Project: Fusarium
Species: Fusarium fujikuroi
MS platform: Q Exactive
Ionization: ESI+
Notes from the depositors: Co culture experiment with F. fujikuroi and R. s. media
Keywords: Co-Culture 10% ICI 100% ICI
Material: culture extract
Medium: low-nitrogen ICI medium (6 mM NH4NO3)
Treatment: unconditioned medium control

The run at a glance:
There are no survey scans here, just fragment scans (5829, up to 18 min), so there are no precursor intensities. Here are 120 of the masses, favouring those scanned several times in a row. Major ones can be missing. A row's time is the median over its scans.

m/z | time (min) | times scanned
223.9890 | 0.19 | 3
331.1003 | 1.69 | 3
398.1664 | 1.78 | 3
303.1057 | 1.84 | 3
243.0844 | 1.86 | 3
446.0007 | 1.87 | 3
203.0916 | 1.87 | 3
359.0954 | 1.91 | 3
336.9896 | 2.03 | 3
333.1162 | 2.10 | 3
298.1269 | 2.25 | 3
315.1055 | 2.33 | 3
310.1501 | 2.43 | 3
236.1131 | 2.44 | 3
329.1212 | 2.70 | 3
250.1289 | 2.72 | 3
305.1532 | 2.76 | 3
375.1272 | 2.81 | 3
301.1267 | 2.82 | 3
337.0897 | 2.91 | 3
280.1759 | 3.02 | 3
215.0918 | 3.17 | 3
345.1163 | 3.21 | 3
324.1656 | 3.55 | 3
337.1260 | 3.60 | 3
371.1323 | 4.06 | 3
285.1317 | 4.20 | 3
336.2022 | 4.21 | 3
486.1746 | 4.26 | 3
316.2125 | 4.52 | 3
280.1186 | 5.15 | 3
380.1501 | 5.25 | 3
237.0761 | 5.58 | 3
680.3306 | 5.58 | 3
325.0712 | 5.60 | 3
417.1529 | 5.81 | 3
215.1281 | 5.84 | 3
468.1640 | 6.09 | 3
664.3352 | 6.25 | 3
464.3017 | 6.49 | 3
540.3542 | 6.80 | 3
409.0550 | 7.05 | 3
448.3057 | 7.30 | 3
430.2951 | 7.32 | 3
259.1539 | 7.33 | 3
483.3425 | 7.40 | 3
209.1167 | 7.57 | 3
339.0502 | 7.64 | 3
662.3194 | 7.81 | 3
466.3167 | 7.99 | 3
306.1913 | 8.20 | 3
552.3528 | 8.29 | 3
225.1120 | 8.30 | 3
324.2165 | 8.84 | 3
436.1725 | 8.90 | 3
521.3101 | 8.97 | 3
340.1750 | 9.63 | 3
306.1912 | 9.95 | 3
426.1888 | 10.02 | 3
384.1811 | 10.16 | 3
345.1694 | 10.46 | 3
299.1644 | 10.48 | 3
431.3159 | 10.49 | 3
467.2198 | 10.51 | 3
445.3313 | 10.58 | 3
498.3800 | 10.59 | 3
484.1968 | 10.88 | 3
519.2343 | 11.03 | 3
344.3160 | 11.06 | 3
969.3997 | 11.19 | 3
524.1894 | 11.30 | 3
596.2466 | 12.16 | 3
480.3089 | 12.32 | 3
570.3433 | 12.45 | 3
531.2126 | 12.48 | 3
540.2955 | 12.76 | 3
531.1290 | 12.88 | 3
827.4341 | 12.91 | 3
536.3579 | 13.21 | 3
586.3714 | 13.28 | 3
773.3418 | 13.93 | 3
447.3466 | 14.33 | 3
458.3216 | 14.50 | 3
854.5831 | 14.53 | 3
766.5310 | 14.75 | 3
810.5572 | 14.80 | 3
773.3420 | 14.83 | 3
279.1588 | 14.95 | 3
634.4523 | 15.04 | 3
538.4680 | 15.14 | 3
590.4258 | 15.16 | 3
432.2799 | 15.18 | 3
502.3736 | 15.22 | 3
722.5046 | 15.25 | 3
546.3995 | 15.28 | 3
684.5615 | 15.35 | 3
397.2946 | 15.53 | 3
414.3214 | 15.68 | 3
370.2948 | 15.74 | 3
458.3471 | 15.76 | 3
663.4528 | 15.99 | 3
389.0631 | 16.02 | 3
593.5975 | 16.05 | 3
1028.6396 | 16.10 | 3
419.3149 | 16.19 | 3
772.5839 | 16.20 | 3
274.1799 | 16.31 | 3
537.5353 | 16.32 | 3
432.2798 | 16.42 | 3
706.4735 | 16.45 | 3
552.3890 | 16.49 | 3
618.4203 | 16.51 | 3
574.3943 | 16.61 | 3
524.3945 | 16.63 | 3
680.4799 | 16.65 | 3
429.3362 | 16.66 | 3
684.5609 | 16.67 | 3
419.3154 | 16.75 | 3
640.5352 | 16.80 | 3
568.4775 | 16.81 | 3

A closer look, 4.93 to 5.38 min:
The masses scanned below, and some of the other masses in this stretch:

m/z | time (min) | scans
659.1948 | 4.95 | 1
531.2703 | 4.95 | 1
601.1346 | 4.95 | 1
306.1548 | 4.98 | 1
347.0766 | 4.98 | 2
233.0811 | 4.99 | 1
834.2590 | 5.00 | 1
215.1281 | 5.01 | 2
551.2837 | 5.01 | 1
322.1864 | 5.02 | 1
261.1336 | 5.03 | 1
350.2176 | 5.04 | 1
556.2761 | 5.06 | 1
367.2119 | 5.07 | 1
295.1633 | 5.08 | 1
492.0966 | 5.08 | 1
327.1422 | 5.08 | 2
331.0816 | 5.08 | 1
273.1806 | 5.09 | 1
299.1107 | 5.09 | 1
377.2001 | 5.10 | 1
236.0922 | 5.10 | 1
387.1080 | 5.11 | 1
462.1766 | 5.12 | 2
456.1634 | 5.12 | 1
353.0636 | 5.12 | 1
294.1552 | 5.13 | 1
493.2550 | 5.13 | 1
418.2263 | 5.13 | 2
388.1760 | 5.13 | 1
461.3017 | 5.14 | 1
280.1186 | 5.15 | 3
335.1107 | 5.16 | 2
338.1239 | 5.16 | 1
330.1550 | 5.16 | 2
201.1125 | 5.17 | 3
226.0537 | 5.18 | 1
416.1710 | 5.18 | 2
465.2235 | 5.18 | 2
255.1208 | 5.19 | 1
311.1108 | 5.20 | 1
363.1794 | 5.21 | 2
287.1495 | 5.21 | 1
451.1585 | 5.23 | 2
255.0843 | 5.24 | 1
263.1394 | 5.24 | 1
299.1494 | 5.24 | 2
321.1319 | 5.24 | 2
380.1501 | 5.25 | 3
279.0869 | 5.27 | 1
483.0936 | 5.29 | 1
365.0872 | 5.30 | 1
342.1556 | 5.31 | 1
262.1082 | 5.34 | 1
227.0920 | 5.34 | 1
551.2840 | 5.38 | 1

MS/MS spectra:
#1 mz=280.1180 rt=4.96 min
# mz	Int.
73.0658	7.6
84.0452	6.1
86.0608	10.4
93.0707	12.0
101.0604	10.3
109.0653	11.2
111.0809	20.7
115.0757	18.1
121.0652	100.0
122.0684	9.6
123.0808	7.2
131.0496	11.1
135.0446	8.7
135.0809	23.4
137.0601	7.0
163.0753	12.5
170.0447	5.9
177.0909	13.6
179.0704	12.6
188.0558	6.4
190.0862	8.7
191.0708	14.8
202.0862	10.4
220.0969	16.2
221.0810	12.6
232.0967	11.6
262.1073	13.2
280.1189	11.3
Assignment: Tentative composition C14H18NO5+. Another ion of the same compound would help confirm this.
Peaks:
- 73.0658 C4H9O+
- 84.0452 C4H6NO+
- 86.0608 C4H8NO+
- 93.0707 C7H9+
- 101.0604 C5H9O2+
- 109.0653 C7H9O+
- 111.0809 C7H11O+
- 115.0757 C6H11O2+
- 121.0652 C8H9O+
- 123.0808 C8H11O+
- 131.0496 C9H7O+
- 135.0446 C8H7O2+
- 135.0809 C9H11O+
- 137.0601 C8H9O2+
- 163.0753 C10H11O2+
- 170.0447 C7H8NO4+
- 177.0909 C11H13O2+
- 179.0704 C10H11O3+
- 188.0558 C7H10NO5+
- 190.0862 C11H12NO2+
- 191.0708 C11H11O3+
- 202.0862 C12H12NO2+
- 220.0969 C12H14NO3+
- 221.0810 C12H13O4+
- 232.0967 C13H14NO3+
- 262.1073 C14H16NO4+
- 280.1189 C14H18NO5+ precursor

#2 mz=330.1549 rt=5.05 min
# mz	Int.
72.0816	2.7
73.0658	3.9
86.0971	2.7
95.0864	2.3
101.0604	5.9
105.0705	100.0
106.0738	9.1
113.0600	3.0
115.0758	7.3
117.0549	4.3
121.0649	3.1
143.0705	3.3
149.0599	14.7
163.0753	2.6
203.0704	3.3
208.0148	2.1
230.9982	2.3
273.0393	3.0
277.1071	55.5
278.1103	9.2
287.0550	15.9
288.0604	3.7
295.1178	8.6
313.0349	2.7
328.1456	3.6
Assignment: Tentative composition C15H24NO7+.
Peaks:
- 101.0604 C5H9O2+
- 105.0705 C8H9+
- 115.0758 C6H11O2+
- 117.0549 C5H9O3+
- 149.0599 C9H9O2+
- 277.1071 C15H17O5+
- 295.1178 C15H19O6+

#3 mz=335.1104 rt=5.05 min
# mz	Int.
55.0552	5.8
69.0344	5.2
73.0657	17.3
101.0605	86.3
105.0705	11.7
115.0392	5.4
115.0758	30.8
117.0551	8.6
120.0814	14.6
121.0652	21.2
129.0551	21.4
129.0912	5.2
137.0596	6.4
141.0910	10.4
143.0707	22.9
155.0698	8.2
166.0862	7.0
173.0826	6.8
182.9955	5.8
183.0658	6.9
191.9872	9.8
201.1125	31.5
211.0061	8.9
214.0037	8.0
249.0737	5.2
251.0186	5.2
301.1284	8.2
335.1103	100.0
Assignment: By mass alone: 143.0707 C7H11O3+, 129.0551 C6H9O3+, 121.0652 C8H9O+, 120.0814 C8H10N+, 117.0551 C5H9O3+, 115.0758 C6H11O2+, 115.0392 C5H7O3+, 105.0705 C8H9+, 101.0605 C5H9O2+, 73.0657 C4H9O+, 69.0344 C4H5O+. Possible markers: 120.0814 (phenylalanine immonium). No formula scored well. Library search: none.

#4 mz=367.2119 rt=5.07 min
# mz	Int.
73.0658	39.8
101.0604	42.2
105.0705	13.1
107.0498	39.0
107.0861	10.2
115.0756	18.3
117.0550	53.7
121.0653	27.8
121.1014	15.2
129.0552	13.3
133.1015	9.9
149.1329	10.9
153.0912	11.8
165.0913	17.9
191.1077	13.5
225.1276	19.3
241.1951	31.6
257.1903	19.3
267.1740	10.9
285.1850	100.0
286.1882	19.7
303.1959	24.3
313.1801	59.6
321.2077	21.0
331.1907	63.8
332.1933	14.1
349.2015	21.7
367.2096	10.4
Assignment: Ion C20H31O6+, likely [M+H]+ of C20H30O6; structure open.
Peaks:
- 73.0658 C4H9O+
- 101.0604 C5H9O2+
- 105.0705 C8H9+
- 107.0498 C7H7O+
- 107.0861 C8H11+
- 115.0756 C6H11O2+
- 117.0550 C5H9O3+
- 121.0653 C8H9O+
- 121.1014 C9H13+
- 129.0552 C6H9O3+
- 133.1015 C10H13+
- 149.1329 C11H17+
- 153.0912 C9H13O2+
- 165.0913 C10H13O2+
- 191.1077 C12H15O2+
- 241.1951 C18H25+
- 257.1903 C18H25O+
- 267.1740 C19H23O+
- 285.1850 C19H25O2+
- 303.1959 C19H27O3+
- 313.1801 C20H25O3+
- 321.2077 C19H29O4+
- 331.1907 C20H27O4+
- 349.2015 C20H29O5+
- 367.2096 C20H31O6+ precursor
Candidates for C20H30O6 [M+H]+, with the chance of each:
- 0.04 CC1(C(=O)O)CCCC2(C)C1C(C(=O)O)C13CC(CO)C(O)(CCC21)C3
- 0.04 Chaparrolide, CC1CC(O)C(O)C2(C)C1CC1OC(=O)CC3C(C)C(O)C(=O)C2C13C
- 0.04 CC1(C(=O)O)CCCC2(C)C1CCC13CC(CC(O)C12)C(O)(CO)C3=O
- 0.88 something else

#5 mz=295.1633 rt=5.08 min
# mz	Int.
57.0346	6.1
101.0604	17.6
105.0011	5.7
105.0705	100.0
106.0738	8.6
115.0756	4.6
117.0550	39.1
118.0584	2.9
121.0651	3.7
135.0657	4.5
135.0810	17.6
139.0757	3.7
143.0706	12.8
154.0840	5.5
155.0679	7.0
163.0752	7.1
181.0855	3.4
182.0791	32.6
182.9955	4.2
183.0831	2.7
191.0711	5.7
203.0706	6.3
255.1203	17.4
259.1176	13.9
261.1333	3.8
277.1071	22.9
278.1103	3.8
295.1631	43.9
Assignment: By mass alone: 143.0706 C7H11O3+, 117.0550 C5H9O3+, 101.0604 C5H9O2+. No formula scored well. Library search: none.

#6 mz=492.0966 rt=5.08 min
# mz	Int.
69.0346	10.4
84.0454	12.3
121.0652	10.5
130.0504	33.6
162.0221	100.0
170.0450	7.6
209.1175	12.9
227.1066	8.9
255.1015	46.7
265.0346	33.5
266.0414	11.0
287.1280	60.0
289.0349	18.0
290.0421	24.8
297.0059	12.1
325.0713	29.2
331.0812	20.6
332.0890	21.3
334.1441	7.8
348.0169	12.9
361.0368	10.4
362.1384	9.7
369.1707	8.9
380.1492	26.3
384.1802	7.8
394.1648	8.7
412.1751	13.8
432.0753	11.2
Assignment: By mass alone: 130.0504 C5H8NO3+, 121.0652 C8H9O+, 84.0454 C4H6NO+. Tentative formulas, best first: C22H22NO10S+ 0.28. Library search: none.

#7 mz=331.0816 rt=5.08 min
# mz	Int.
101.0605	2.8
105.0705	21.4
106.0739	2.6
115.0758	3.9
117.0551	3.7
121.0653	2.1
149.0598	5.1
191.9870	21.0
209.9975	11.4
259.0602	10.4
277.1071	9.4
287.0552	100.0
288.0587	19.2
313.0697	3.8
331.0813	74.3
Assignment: Tentative formulas, best first: C17H15O7+ 0.90. If right, neutral C17H14O7, [M+H]+. If C17H15O7+: assigned product ions: 287.0552 C15H11O6+, 259.0602 C14H11O5+, 149.0598 C9H9O2+, 105.0705 C8H9+. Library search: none.

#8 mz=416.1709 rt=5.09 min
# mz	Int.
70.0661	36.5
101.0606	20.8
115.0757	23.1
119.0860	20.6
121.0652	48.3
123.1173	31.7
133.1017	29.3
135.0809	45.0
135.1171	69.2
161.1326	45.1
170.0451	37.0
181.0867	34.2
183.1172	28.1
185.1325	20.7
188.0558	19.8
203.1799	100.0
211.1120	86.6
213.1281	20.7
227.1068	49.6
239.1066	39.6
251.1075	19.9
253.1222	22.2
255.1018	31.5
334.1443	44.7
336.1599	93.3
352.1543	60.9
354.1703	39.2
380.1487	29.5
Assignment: Likely calcium adduct ion: CaC16H30N3O7+.

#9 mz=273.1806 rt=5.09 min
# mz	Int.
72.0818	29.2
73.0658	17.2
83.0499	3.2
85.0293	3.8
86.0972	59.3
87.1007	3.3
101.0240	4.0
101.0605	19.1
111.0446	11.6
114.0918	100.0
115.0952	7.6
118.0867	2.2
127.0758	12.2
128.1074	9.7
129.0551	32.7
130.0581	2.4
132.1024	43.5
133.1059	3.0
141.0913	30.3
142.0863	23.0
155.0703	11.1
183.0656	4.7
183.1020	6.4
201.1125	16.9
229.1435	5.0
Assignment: Ion C13H25N2O4+, likely [M+H]+ of C13H24N2O4; structure open. Class: Carboxylic acids and derivatives.
Peaks:
- 72.0818 C4H10N+
- 73.0658 C4H9O+
- 86.0972 C5H12N+
- 101.0240 C4H5O3+
- 101.0605 C5H9O2+
- 111.0446 C6H7O2+
- 114.0918 C6H12NO+
- 127.0758 C7H11O2+
- 128.1074 C7H14NO+
- 129.0551 C6H9O3+
- 132.1024 C6H14NO2+
- 141.0913 C8H13O2+
- 142.0863 C7H12NO2+
- 155.0703 C8H11O3+
- 183.1020 C10H15O3+
- 201.1125 C10H17O4+
- 229.1435 C12H21O4+

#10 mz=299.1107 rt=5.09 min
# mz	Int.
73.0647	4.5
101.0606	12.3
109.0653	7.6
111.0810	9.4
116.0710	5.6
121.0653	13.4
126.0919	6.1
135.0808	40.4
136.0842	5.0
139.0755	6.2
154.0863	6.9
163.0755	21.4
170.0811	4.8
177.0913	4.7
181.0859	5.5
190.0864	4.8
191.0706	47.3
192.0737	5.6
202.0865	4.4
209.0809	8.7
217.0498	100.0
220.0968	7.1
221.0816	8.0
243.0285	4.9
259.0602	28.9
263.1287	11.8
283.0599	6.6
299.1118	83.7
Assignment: Tentative composition C12H20NaO7+. Another ion of the same compound would help confirm this.

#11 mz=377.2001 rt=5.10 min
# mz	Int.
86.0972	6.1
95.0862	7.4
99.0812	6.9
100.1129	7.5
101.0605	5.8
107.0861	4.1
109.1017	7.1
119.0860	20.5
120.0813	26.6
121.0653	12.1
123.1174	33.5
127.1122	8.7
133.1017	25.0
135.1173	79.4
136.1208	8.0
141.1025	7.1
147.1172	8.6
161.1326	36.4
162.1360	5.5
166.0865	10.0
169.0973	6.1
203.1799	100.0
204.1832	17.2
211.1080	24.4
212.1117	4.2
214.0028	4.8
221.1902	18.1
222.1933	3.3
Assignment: By mass alone: 161.1326 C12H17+, 147.1172 C11H15+, 135.1173 C10H15+, 133.1017 C10H13+, 127.1122 C8H15O+, 123.1174 C9H15+, 121.0653 C8H9O+, 120.0813 C8H10N+, 119.0860 C9H11+, 109.1017 C8H13+, 101.0605 C5H9O2+, 100.1129 C6H14N+, 99.0812 C6H11O+, 95.0862 C7H11+, 86.0972 C5H12N+. Possible markers: 120.0813 (phenylalanine immonium). No formula scored well. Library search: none.

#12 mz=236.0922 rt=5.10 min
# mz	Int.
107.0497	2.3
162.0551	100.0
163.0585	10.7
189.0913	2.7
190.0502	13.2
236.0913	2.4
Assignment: Ion C12H14NO4+, likely [M+H]+ of C12H13NO4; structure open.
Peaks:
- 162.0551 C9H8NO2+
- 190.0502 C10H8NO3+
- 236.0913 C12H14NO4+ precursor
Candidates for C12H13NO4 [M+H]+, with the chance of each:
- 0.11 CCOC(=O)CC1C(=O)Nc2ccc(O)cc21 (in silico)
- 0.89 something else

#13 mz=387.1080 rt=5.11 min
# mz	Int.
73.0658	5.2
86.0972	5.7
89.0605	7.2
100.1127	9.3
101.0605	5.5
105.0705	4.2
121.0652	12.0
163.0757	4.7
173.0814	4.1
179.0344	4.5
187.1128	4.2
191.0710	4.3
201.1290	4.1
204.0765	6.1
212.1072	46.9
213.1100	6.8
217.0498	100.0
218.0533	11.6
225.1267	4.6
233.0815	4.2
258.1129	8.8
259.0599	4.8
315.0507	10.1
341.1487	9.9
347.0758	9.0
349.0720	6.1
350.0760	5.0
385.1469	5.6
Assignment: By mass alone: 121.0652 C8H9O+, 101.0605 C5H9O2+, 100.1127 C6H14N+, 89.0605 C4H9O2+, 86.0972 C5H12N+, 73.0658 C4H9O+. No formula scored well. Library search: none.

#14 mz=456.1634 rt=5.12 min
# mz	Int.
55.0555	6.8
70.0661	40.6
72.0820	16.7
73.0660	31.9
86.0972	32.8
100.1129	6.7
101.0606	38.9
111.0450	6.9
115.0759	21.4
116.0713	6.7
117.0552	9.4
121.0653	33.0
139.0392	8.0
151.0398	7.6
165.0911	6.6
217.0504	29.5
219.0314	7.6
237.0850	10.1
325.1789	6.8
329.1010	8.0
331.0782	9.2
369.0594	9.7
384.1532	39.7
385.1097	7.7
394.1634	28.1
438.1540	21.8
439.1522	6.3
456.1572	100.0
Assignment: Losses from the precursor: H2O to 438.1540. By mass alone: 121.0653 C8H9O+, 117.0552 C5H9O3+, 116.0713 C5H10NO2+, 115.0759 C6H11O2+, 111.0450 C6H7O2+, 101.0606 C5H9O2+, 100.1129 C6H14N+, 86.0972 C5H12N+, 70.0661 C4H8N+. Possible markers: 86.0972 (leucine or isoleucine immonium), 70.0661 (proline immonium). No formula scored well. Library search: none.

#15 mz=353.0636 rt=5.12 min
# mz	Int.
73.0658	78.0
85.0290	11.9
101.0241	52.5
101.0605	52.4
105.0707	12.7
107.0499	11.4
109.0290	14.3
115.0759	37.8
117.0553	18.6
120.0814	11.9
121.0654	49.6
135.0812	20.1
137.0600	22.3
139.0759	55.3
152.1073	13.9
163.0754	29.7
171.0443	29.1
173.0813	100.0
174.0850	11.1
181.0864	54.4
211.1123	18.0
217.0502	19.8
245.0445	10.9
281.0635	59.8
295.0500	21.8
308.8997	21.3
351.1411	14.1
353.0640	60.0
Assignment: Tentative formulas, best first: C12H18O10P+ 0.74. If right, neutral C12H17O10P, [M+H]+. If C12H18O10P+: assigned ions: 181.0864 C10H13O3+, 173.0813 C8H13O4+, 171.0443 C11H7O2+, 163.0754 C10H11O2+, 139.0759 C8H11O2+, 137.0600 C8H9O2+, 135.0812 C9H11O+, 121.0654 C8H9O+, 117.0553 C5H9O3+, 115.0759 C6H11O2+, 109.0290 C6H5O2+, 107.0499 C7H7O+, 105.0707 C8H9+, 101.0605 C5H9O2+, 101.0241 C4H5O3+, 85.0290 C4H5O2+, 73.0658 C4H9O+. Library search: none.

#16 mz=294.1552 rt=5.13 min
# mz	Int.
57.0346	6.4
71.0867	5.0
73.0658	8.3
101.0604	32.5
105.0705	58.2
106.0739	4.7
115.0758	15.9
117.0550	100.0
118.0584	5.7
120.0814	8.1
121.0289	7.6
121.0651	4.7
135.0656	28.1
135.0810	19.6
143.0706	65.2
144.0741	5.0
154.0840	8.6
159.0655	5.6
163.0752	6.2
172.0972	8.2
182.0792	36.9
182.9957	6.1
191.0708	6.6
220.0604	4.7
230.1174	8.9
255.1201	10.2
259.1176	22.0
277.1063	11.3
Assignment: Tentative composition C12H24NO7+. Another ion of the same compound would help confirm this.
Peaks:
- 57.0346 C3H5O+
- 71.0867 C5H11+
- 73.0658 C4H9O+
- 101.0604 C5H9O2+
- 105.0705 C8H9+
- 115.0758 C6H11O2+
- 117.0550 C5H9O3+
- 121.0289 C7H5O2+
- 121.0651 C8H9O+
- 135.0656 C5H11O4+
- 135.0810 C9H11O+
- 143.0706 C7H11O3+
- 159.0655 C7H11O4+
- 163.0752 C10H11O2+
- 172.0972 C8H14NO3+
- 191.0708 C11H11O3+
- 259.1176 C12H19O6+

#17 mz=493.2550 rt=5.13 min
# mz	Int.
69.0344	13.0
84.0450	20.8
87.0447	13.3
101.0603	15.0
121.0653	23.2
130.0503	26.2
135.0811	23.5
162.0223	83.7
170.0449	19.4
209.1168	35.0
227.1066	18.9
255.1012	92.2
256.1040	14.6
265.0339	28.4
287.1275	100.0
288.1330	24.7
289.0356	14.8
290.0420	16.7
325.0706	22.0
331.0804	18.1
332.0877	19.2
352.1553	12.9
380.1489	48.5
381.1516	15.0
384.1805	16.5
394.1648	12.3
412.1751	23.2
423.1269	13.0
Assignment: By mass alone: 135.0811 C9H11O+, 130.0503 C5H8NO3+, 121.0653 C8H9O+, 101.0603 C5H9O2+, 87.0447 C4H7O2+, 84.0450 C4H6NO+, 69.0344 C4H5O+. Possible markers: 84.0450 (glutamate or glutamine fragment). Tentative formulas, best first: C25H37N2O8+ 0.27. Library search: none.

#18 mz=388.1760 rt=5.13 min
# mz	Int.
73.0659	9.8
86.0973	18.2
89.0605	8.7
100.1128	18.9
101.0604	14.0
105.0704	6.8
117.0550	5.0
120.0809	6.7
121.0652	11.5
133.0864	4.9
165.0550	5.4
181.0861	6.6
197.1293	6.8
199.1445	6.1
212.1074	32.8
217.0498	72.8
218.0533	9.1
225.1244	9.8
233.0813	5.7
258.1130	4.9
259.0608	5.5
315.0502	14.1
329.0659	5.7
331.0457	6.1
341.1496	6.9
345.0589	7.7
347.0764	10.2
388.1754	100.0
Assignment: By mass alone: 133.0864 C6H13O3+, 121.0652 C8H9O+, 120.0809 C8H10N+, 117.0550 C5H9O3+, 105.0704 C8H9+, 101.0604 C5H9O2+, 100.1128 C6H14N+, 89.0605 C4H9O2+, 86.0973 C5H12N+. No formula scored well. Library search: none.

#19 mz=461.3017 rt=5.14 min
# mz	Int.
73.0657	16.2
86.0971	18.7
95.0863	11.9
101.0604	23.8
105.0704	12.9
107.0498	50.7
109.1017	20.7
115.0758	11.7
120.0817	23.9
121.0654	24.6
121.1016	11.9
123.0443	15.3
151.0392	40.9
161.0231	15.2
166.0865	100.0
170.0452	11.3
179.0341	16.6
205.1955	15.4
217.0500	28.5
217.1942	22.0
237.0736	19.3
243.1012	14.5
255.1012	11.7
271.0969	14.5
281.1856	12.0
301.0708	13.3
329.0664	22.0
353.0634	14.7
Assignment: By mass alone: 123.0443 C7H7O2+, 121.1016 C9H13+, 121.0654 C8H9O+, 120.0817 C8H10N+, 115.0758 C6H11O2+, 109.1017 C8H13+, 107.0498 C7H7O+, 105.0704 C8H9+, 101.0604 C5H9O2+, 95.0863 C7H11+, 86.0971 C5H12N+, 73.0657 C4H9O+. Possible markers: 120.0817 (phenylalanine immonium), 86.0971 (leucine or isoleucine immonium). Tentative formulas, best first: C26H41N2O5+ 0.15. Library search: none.

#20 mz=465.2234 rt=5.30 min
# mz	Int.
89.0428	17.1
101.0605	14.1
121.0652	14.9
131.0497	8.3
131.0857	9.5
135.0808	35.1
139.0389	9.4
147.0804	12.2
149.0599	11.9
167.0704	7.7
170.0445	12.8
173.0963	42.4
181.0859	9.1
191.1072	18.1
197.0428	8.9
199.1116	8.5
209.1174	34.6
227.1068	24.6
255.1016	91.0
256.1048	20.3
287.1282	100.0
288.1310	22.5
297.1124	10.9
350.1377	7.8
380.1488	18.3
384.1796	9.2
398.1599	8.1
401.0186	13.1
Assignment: By mass alone: 135.0808 C9H11O+, 131.0857 C10H11+, 121.0652 C8H9O+, 101.0605 C5H9O2+. No formula scored well. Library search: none.

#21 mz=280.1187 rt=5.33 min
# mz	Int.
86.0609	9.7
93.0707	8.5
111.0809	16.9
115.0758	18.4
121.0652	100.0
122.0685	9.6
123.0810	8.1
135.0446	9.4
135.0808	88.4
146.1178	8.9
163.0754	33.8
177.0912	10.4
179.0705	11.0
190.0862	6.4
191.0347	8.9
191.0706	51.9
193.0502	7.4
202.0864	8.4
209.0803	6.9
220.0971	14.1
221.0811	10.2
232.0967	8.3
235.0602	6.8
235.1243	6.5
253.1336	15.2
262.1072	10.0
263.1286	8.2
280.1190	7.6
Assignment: Tentative formulas, best first: C14H18NO5+ 0.87. If right, neutral C14H17NO5, [M+H]+. If C14H18NO5+: assigned product ions: 262.1072 C14H16NO4+, 235.0602 C12H11O5+, 232.0967 C13H14NO3+, 221.0811 C12H13O4+, 220.0971 C12H14NO3+, 202.0864 C12H12NO2+, 193.0502 C10H9O4+, 191.0706 C11H11O3+, 191.0347 C10H7O4+, 190.0862 C11H12NO2+, 179.0705 C10H11O3+, 177.0912 C11H13O2+, 163.0754 C10H11O2+, 135.0808 C9H11O+, 135.0446 C8H7O2+, 123.0810 C8H11O+, 121.0652 C8H9O+, 115.0758 C6H11O2+, 111.0809 C7H11O+, 93.0707 C7H9+, 86.0609 C4H8NO+. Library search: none.

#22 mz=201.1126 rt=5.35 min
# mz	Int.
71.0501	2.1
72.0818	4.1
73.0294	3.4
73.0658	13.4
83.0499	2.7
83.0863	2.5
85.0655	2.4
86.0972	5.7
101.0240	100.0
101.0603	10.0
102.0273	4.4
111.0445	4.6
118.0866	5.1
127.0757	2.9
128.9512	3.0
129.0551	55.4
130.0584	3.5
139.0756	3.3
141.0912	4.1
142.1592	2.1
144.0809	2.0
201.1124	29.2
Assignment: The ion is C10H17O4+.
Peaks:
- 73.0658 C4H9O+
- 101.0240 C4H5O3+
- 101.0603 C5H9O2+
- 111.0445 C6H7O2+
- 129.0551 C6H9O3+
- 141.0912 C8H13O2+
- 201.1124 C10H17O4+ precursor

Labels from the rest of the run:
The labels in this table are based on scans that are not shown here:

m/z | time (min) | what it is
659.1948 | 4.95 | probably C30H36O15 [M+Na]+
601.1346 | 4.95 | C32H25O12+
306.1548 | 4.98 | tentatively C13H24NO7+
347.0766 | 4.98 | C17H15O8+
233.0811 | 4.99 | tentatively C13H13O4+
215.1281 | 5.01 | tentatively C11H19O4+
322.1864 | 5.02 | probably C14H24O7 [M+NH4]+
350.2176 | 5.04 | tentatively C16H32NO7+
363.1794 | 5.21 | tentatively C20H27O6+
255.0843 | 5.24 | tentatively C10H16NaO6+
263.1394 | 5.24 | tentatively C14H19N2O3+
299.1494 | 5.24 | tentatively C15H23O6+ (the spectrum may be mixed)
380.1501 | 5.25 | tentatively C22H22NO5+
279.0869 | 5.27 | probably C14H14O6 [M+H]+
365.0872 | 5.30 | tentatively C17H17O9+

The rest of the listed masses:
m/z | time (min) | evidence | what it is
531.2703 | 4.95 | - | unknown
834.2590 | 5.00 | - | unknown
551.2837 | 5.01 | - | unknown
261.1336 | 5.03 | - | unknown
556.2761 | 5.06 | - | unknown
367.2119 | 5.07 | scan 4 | probably C20H30O6 [M+H]+
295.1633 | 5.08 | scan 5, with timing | probably [M+Na]+ of the molecule that gives 273.1806 (C13H24N2O4)
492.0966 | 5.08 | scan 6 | unknown
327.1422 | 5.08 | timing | probably [M+Na]+ of the molecule that gives 322.1864 (C14H24O7)
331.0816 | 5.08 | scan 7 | unknown
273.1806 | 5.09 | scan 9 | probably C13H24N2O4 [M+H]+
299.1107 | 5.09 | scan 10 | tentatively C12H20NaO7+
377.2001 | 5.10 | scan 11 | unknown
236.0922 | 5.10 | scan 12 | probably C12H13NO4 [M+H]+
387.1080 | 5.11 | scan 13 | unknown
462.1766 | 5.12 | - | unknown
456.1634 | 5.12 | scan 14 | unknown
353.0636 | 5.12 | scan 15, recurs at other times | unknown (perhaps background, or a peak's tail)
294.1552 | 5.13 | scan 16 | tentatively C12H24NO7+
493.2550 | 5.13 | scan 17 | unknown
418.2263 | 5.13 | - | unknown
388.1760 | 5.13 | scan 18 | unknown
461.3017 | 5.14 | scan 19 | unknown
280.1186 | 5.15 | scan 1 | tentatively C14H18NO5+
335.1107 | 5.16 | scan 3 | unknown
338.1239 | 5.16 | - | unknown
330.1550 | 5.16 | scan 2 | tentatively C15H24NO7+
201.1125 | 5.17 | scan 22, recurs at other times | C10H17O4+ (perhaps background, or a peak's tail)
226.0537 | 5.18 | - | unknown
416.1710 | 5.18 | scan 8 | probably a calcium adduct ion
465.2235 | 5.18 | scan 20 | unknown
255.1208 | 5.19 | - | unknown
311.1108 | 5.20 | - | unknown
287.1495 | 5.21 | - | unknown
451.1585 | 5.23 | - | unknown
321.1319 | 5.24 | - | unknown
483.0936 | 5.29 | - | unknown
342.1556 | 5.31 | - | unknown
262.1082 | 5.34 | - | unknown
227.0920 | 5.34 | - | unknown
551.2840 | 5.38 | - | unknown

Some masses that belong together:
- At 5.02 min, 2 masses probably come from one molecule, C14H24O7: 322.1864 [M+NH4]+ and 327.1422 [M+Na]+.
- At 5.09 min, 2 masses probably come from one molecule, C13H24N2O4: 273.1806 [M+H]+ and 295.1633 [M+Na]+.